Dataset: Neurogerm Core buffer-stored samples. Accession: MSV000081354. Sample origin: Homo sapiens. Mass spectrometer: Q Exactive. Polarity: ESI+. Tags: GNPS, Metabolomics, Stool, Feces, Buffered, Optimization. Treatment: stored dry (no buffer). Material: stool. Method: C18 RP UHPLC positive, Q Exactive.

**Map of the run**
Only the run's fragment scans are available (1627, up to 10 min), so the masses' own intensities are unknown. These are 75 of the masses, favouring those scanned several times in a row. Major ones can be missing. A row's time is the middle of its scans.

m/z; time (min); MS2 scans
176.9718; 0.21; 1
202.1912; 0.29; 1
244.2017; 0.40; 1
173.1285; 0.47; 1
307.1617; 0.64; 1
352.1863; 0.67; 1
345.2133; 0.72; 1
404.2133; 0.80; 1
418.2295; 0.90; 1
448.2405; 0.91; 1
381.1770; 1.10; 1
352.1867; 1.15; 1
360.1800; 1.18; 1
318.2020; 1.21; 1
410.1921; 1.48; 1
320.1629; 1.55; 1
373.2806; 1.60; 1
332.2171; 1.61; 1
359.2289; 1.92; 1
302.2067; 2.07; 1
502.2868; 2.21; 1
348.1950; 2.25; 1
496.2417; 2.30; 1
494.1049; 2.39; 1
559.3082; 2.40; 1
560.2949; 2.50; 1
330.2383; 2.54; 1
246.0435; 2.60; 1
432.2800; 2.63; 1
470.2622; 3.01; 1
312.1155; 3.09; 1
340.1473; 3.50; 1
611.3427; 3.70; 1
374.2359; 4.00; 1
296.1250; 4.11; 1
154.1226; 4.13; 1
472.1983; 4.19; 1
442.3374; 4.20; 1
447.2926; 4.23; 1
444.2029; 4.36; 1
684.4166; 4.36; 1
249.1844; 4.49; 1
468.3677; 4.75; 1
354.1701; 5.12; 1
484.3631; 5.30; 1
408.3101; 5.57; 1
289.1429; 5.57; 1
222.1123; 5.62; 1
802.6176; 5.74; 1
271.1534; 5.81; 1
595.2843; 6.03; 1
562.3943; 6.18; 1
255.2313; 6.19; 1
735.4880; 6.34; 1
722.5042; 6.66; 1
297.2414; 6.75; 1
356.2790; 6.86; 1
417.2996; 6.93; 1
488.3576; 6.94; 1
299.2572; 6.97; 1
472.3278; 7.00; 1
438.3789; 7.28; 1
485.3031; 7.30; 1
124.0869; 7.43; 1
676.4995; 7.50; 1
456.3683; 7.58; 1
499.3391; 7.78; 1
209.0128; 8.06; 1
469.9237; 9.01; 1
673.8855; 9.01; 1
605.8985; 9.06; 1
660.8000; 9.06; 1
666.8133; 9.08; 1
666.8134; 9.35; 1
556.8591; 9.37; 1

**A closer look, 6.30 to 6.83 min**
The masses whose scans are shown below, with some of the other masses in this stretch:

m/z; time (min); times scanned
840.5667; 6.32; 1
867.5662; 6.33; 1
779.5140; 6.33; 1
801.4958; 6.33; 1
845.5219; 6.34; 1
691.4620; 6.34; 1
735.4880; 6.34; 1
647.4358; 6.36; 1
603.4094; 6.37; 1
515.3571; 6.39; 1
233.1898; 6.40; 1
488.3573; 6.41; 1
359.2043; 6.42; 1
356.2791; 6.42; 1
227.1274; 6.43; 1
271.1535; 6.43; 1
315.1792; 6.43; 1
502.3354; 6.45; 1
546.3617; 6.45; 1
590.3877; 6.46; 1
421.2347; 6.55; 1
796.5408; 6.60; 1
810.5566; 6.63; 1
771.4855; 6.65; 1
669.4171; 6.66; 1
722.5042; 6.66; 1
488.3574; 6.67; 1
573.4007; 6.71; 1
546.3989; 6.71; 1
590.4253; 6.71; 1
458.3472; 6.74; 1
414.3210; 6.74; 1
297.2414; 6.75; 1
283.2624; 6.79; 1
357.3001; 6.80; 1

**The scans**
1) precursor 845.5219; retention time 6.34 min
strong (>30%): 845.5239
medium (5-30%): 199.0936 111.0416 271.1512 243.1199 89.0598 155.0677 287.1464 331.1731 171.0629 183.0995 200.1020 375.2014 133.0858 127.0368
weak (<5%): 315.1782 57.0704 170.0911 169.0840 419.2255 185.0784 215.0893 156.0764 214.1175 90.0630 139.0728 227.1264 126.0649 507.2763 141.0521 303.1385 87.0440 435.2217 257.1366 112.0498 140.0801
C42H78NaO15+; most likely C42H78O15 as [M+Na]+. No structure assigned.
Peaks:
845.5239 precursor
507.2763 C22H44NaO11+
419.2255 C18H36NaO9+
375.2014 C18H31O8+
331.1731 C14H28NaO7+
315.1782 C14H28NaO6+
303.1385 C21H19O2+
287.1464 C12H24NaO6+
271.1512 C12H24NaO5+
257.1366 C11H22NaO5+
243.1199 C10H20NaO5+
227.1264 C10H20NaO4+
215.0893 C8H16NaO5+
199.0936 C8H16NaO4+
185.0784 C7H14NaO4+
183.0995 C8H16NaO3+
171.0629 C6H12NaO4+
169.0840 C7H14NaO3+
155.0677 C6H12NaO3+
141.0521 C5H10NaO3+
139.0728 C6H12NaO2+
133.0858 C6H13O3+
127.0368 C4H8NaO3+
111.0416 C4H8NaO2+
89.0598 C4H9O2+
87.0440 C4H7O2+
57.0704 C4H9+
Possible structures for C42H78O15 [M+Na]+ (probability):
Triton X-100.14, CC(C)(C)CC(C)(C)c1ccc(OCCOCCOCCOCCOCCOCCOCCOCCOCCOCCOCCOCCOCCOCCO)cc1, p=0.41
CCCCCCCCc1ccc(OCCOCCOCCOCCOCCOCCOCCOCCOCCOCCOCCOCCOCCOCCO)cc1, p=0.16
none of these, p=0.43

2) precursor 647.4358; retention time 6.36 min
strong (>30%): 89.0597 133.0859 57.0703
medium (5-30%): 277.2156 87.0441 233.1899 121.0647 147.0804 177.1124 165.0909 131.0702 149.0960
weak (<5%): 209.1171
The ion is C34H63O11+. Likely class: Benzene and substituted derivatives.
Peaks:
277.2156 C18H29O2+
233.1899 C16H25O+
177.1124 C8H17O4+
165.0909 C10H13O2+
149.0960 C10H13O+
147.0804 C10H11O+
133.0859 C6H13O3+
131.0702 C6H11O3+
121.0647 C8H9O+
89.0597 C4H9O2+
87.0441 C4H7O2+
57.0703 C4H9+

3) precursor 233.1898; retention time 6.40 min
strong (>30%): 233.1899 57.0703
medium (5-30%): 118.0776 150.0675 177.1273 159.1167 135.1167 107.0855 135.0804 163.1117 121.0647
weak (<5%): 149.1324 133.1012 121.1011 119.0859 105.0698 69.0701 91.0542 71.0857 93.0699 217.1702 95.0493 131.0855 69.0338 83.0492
The ion is C16H25O+. Possibly formed in the source.
Peaks:
233.1899 precursor
177.1273 C12H17O+ loss of C4H8
163.1117 C11H15O+ loss of C5H10
159.1167 C12H15+ loss of C4H10O
149.1324 C11H17+ loss of C5H8O
135.1167 C10H15+ loss of C6H10O
135.0804 C9H11O+ loss of C7H14
133.1012 C10H13+
121.1011 C9H13+
121.0647 C8H9O+
119.0859 C9H11+
118.0776 C9H10+•
107.0855 C8H11+
105.0698 C8H9+
93.0699 C7H9+
91.0542 C7H7+
71.0857 C5H11+
69.0701 C5H9+
57.0703 C4H9+

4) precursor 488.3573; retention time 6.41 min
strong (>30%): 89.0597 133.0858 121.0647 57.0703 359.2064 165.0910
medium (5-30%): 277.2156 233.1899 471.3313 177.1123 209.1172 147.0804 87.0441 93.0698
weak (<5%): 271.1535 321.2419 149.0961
The ion is C26H50NO7+.
Peaks:
471.3313 C26H47O7+ loss of NH3
359.2064 C18H31O7+
271.1535 C14H23O5+
233.1899 C16H25O+
209.1172 C12H17O3+
165.0910 C10H13O2+
147.0804 C10H11O+
121.0647 C8H9O+
93.0698 C7H9+
87.0441 C4H7O2+
57.0703 C4H9+

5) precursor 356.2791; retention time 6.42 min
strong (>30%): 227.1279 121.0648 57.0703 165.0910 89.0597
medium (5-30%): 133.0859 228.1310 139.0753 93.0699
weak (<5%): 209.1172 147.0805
The ion is C20H38NO4+. Likely class: Benzene and substituted derivatives.
Peaks:
227.1279 C12H19O4+
165.0910 C10H13O2+
139.0753 C8H11O2+
121.0648 C8H9O+
93.0699 C7H9+
57.0703 C4H9+

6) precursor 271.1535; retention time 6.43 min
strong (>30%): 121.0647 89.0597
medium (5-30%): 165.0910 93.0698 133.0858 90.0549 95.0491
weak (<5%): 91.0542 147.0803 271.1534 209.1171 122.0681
The ion is C14H23O5+. Likely class: Phenol ethers. Possibly formed in the source.
Peaks:
271.1534 precursor
165.0910 C10H13O2+
147.0803 C10H11O+
133.0858 C6H13O3+
121.0647 C8H9O+
95.0491 C6H7O+
93.0698 C7H9+
91.0542 C7H7+
89.0597 C4H9O2+

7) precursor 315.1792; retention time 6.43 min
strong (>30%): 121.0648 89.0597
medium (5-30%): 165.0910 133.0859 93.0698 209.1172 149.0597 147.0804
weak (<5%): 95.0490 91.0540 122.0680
The ion is C16H27O6+. Possibly formed in the source.
Peaks:
209.1172 C12H17O3+
165.0910 C10H13O2+
149.0597 C9H9O2+
147.0804 C10H11O+
133.0859 C6H13O3+
121.0648 C8H9O+
95.0490 C6H7O+
93.0698 C7H9+
89.0597 C4H9O2+

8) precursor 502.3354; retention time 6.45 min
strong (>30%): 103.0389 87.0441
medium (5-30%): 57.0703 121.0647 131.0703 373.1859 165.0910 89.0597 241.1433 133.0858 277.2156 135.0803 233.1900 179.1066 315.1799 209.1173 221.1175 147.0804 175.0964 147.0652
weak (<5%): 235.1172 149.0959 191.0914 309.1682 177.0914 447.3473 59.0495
[M+NH4]+ of C26H44O8; best candidate, uncertain: CC(C)(C)CC(C)(C)c1ccc(OCCOCCOCCOCCOCCOCC(=O)O)cc1.
Peaks:
373.1859 C18H29O8+
315.1799 C16H27O6+
277.2156 C18H29O2+
241.1433 C13H21O4+
235.1172 C10H19O6+
233.1900 C16H25O+
221.1175 C13H17O3+
209.1173 C12H17O3+
179.1066 C11H15O2+
175.0964 C8H15O4+
165.0910 C10H13O2+
147.0804 C10H11O+
147.0652 C6H11O4+
135.0803 C9H11O+
133.0858 C6H13O3+
131.0703 C6H11O3+
121.0647 C8H9O+
103.0389 C4H7O3+
89.0597 C4H9O2+
87.0441 C4H7O2+
57.0703 C4H9+
Possible structures for C26H44O8 [M+NH4]+ (probability):
CC(C)(C)CC(C)(C)c1ccc(OCCOCCOCCOCCOCCOCC(=O)O)cc1, p=0.59
CCCCCCCCc1ccc(OCCOCCOCCOCCOCCOCC(=O)O)cc1, p=0.12
CCCCCC(C)(C)c1ccc(OCCOCCOCCOCCOCCOCC(=O)O)cc1, p=0.03
none of these, p=0.26

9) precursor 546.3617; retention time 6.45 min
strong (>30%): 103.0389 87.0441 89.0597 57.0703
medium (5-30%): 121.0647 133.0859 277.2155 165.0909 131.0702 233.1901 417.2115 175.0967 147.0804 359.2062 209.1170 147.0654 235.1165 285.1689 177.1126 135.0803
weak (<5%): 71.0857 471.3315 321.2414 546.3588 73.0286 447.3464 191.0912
C28H52NO9+; most likely C28H48O9 as [M+NH4]+. No structure assigned. Likely class: Benzene and substituted derivatives.
Peaks:
546.3588 precursor
471.3315 C26H47O7+ loss of C2H5NO2
417.2115 C20H33O9+
359.2062 C18H31O7+
285.1689 C15H25O5+
277.2155 C18H29O2+
233.1901 C16H25O+
209.1170 C12H17O3+
177.1126 C8H17O4+
175.0967 C8H15O4+
165.0909 C10H13O2+
147.0804 C10H11O+
147.0654 C6H11O4+
135.0803 C9H11O+
133.0859 C6H13O3+
131.0702 C6H11O3+
121.0647 C8H9O+
103.0389 C4H7O3+
89.0597 C4H9O2+
87.0441 C4H7O2+
71.0857 C5H11+
57.0703 C4H9+
Possible structures for C28H48O9 [M+NH4]+ (probability):
CC(C)(C)CC(C)(C)c1ccc(OCCOCCOCCOCCOCCOCCOCC(=O)O)cc1 (in silico), p=0.22
CCCCCCCCc1ccc(OCCOCCOCCOCCOCCOCCOCC(=O)O)cc1, p=0.06
none of these, p=0.72

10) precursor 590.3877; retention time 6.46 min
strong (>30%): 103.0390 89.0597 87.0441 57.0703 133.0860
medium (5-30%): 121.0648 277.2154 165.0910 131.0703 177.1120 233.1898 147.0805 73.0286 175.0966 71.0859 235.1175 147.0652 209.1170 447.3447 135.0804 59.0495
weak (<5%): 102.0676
C30H56NO10+; most likely C30H52O10 as [M+NH4]+. No structure assigned. Likely class: Benzene and substituted derivatives.
Peaks:
277.2154 C18H29O2+
235.1175 C10H19O6+
233.1898 C16H25O+
209.1170 C12H17O3+
177.1120 C8H17O4+
175.0966 C8H15O4+
165.0910 C10H13O2+
147.0805 C10H11O+
147.0652 C6H11O4+
135.0804 C9H11O+
133.0860 C6H13O3+
131.0703 C6H11O3+
121.0648 C8H9O+
103.0390 C4H7O3+
89.0597 C4H9O2+
87.0441 C4H7O2+
73.0286 C3H5O2+
71.0859 C5H11+
59.0495 C3H7O+
57.0703 C4H9+
Possible structures for C30H52O10 [M+NH4]+ (probability):
CC(C)(C)CC(C)(C)c1ccc(OCCOCCOCCOCCOCCOCCOCCOCC(=O)O)cc1 (in silico), p=0.18
CCCCCCCCc1ccc(OCCOCCOCCOCCOCCOCCOCCOCC(=O)O)cc1, p=0.07
none of these, p=0.75

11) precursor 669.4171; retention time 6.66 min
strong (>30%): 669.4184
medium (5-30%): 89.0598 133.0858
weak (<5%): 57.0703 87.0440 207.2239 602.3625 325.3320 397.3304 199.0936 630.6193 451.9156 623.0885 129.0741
C34H62NaO11+; most likely C34H62O11 as [M+Na]+. No structure assigned. This ion alone may not settle the call.
Peaks:
669.4184 precursor
199.0936 C8H16NaO4+
133.0858 C6H13O3+
89.0598 C4H9O2+
87.0440 C4H7O2+
57.0703 C4H9+

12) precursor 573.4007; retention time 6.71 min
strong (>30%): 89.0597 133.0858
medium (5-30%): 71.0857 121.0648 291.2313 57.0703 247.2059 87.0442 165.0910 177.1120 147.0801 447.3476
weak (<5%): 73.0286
[M+H]+ of C31H56O9; a weak lead is CCCCCCCCCc1ccc(OCCOCCOCCOCCOCCOCCOCCOCCO)cc1 or something close to it. Likely class: Phenol ethers.
Peaks:
447.3476 C28H47O4+
291.2313 C19H31O2+
247.2059 C17H27O+
165.0910 C10H13O2+
147.0801 C10H11O+
121.0648 C8H9O+
87.0442 C4H7O2+
71.0857 C5H11+
57.0703 C4H9+
Possible structures for C31H56O9 [M+H]+ (probability):
CCCCCCCCCc1ccc(OCCOCCOCCOCCOCCOCCOCCOCCO)cc1, p=0.36
CCCCCCC(C)(C)c1ccc(OCCOCCOCCOCCOCCOCCOCCOCCO)cc1, p=0.04
CCCCC(CCCC)c1ccc(OCCOCCOCCOCCOCCOCCOCCOCCO)cc1, p=0.03
none of these, p=0.57

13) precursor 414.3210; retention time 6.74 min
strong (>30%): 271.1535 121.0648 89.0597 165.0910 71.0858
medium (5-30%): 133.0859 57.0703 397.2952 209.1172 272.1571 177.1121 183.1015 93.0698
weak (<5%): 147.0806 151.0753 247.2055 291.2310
The ion is C23H44NO5+.
Peaks:
397.2952 C23H41O5+ loss of NH3
271.1535 C14H23O5+
209.1172 C12H17O3+
183.1015 C10H15O3+
165.0910 C10H13O2+
151.0753 C9H11O2+
147.0806 C10H11O+
121.0648 C8H9O+
93.0698 C7H9+
71.0858 C5H11+
57.0703 C4H9+

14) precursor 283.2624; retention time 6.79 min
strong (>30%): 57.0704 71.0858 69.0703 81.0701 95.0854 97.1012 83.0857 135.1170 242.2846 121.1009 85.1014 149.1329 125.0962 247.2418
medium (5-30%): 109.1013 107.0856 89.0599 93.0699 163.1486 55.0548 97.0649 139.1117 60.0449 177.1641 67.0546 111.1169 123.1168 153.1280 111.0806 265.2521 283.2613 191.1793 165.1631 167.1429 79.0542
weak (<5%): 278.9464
The ion is C18H35O2+. Likely class: Fatty Acyls.
Peaks:
283.2613 precursor
265.2521 C18H33O+ loss of H2O
247.2418 C18H31+ loss of 2 H2O
167.1429 C11H19O+
165.1631 C12H21+
153.1280 C10H17O+
149.1329 C11H17+
139.1117 C9H15O+
135.1170 C10H15+
125.0962 C8H13O+
123.1168 C9H15+
121.1009 C9H13+
111.1169 C8H15+
111.0806 C7H11O+
109.1013 C8H13+
107.0856 C8H11+
97.1012 C7H13+
97.0649 C6H9O+
95.0854 C7H11+
93.0699 C7H9+
85.1014 C6H13+
83.0857 C6H11+
81.0701 C6H9+
79.0542 C6H7+
71.0858 C5H11+
69.0703 C5H9+
67.0546 C5H7+
57.0704 C4H9+
55.0548 C4H7+

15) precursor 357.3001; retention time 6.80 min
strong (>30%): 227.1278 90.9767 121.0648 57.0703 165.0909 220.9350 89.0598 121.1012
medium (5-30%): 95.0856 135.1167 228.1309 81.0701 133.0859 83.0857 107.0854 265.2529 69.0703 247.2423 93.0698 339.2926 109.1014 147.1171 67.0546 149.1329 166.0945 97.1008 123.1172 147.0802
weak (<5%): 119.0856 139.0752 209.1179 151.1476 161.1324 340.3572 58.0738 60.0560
The ion is C21H41O4+. Likely class: Glycerolipids.
Peaks:
265.2529 C18H33O+ loss of C3H8O3
247.2423 C18H31+
165.0909 C10H13O2+
161.1324 C12H17+
151.1476 C11H19+
149.1329 C11H17+
147.1171 C11H15+
147.0802 C10H11O+
139.0752 C8H11O2+
135.1167 C10H15+
123.1172 C9H15+
121.1012 C9H13+
121.0648 C8H9O+
119.0856 C9H11+
109.1014 C8H13+
107.0854 C8H11+
97.1008 C7H13+
95.0856 C7H11+
93.0698 C7H9+
83.0857 C6H11+
81.0701 C6H9+
69.0703 C5H9+
67.0546 C5H7+
57.0703 C4H9+

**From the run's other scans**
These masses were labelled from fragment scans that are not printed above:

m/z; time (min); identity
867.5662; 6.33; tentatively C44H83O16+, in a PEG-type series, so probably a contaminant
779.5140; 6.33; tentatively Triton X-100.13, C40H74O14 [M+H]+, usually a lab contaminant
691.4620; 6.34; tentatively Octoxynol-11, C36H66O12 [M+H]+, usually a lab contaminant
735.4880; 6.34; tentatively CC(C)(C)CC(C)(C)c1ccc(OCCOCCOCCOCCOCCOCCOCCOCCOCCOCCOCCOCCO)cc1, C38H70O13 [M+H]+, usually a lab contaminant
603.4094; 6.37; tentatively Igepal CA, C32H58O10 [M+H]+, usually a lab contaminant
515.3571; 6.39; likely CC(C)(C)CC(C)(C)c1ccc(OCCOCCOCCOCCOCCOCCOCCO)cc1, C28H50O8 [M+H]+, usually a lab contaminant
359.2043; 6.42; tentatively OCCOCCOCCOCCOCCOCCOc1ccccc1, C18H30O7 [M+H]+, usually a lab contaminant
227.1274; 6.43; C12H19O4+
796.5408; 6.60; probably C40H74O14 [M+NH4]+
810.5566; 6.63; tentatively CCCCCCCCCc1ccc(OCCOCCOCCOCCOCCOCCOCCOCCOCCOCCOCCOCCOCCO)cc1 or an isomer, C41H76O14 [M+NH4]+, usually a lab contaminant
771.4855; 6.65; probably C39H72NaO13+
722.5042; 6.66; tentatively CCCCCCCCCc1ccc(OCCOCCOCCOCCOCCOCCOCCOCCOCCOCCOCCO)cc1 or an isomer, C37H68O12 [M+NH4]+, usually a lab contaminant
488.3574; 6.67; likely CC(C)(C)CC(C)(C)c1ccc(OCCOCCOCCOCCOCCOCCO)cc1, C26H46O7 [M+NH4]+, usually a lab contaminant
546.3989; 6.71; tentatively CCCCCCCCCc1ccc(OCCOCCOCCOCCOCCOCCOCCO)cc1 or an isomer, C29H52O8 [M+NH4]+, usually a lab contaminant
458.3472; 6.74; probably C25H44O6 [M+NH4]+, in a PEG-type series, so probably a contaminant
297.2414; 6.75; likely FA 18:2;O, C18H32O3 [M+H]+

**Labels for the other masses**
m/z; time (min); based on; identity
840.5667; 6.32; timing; probably [M+NH4]+ of the molecule that gives 845.5219 (C42H78O15)
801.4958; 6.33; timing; probably [M+Na]+ of the molecule that gives 779.5140 (tentatively Triton X-100.13), usually a lab contaminant
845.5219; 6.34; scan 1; probably C42H78O15 [M+Na]+
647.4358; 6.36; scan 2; C34H63O11+, in a PEG-type series, so probably a contaminant
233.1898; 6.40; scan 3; C16H25O+
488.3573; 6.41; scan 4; C26H50NO7+
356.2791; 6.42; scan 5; C20H38NO4+
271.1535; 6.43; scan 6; C14H23O5+
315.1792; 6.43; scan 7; C16H27O6+
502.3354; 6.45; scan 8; tentatively CC(C)(C)CC(C)(C)c1ccc(OCCOCCOCCOCCOCCOCC(=O)O)cc1, C26H44O8 [M+NH4]+, usually a lab contaminant
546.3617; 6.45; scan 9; probably C28H48O9 [M+NH4]+
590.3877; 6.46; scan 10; probably C30H52O10 [M+NH4]+
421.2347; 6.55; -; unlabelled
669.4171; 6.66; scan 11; probably C34H62O11 [M+Na]+
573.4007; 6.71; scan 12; tentatively CCCCCCCCCc1ccc(OCCOCCOCCOCCOCCOCCOCCOCCO)cc1 or an isomer, C31H56O9 [M+H]+, usually a lab contaminant
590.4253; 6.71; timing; probably [M+NH4]+ of the molecule that gives 573.4007 (tentatively CCCCCCCCCc1ccc(OCCOCCOCCOCCOCCOCCOCCOCCO)cc1 or an isomer), usually a lab contaminant
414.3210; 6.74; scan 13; C23H44NO5+, in a PEG-type series, so probably a contaminant
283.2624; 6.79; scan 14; C18H35O2+
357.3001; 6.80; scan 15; C21H41O4+

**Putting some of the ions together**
- At 6.33 min, 2 masses probably come from one molecule, tentatively Triton X-100.13 (C40H74O14), usually a lab contaminant: 779.5140 [M+H]+ and 801.4958 [M+Na]+.
- At 6.34 min, 2 masses probably come from one molecule, C42H78O15: 845.5219 [M+Na]+ and 840.5667 [M+NH4]+.
- At 6.71 min, 2 masses probably come from one molecule, tentatively CCCCCCCCCc1ccc(OCCOCCOCCOCCOCCOCCOCCOCCO)cc1 or an isomer (C31H56O9), usually a lab contaminant: 573.4007 [M+H]+ and 590.4253 [M+NH4]+.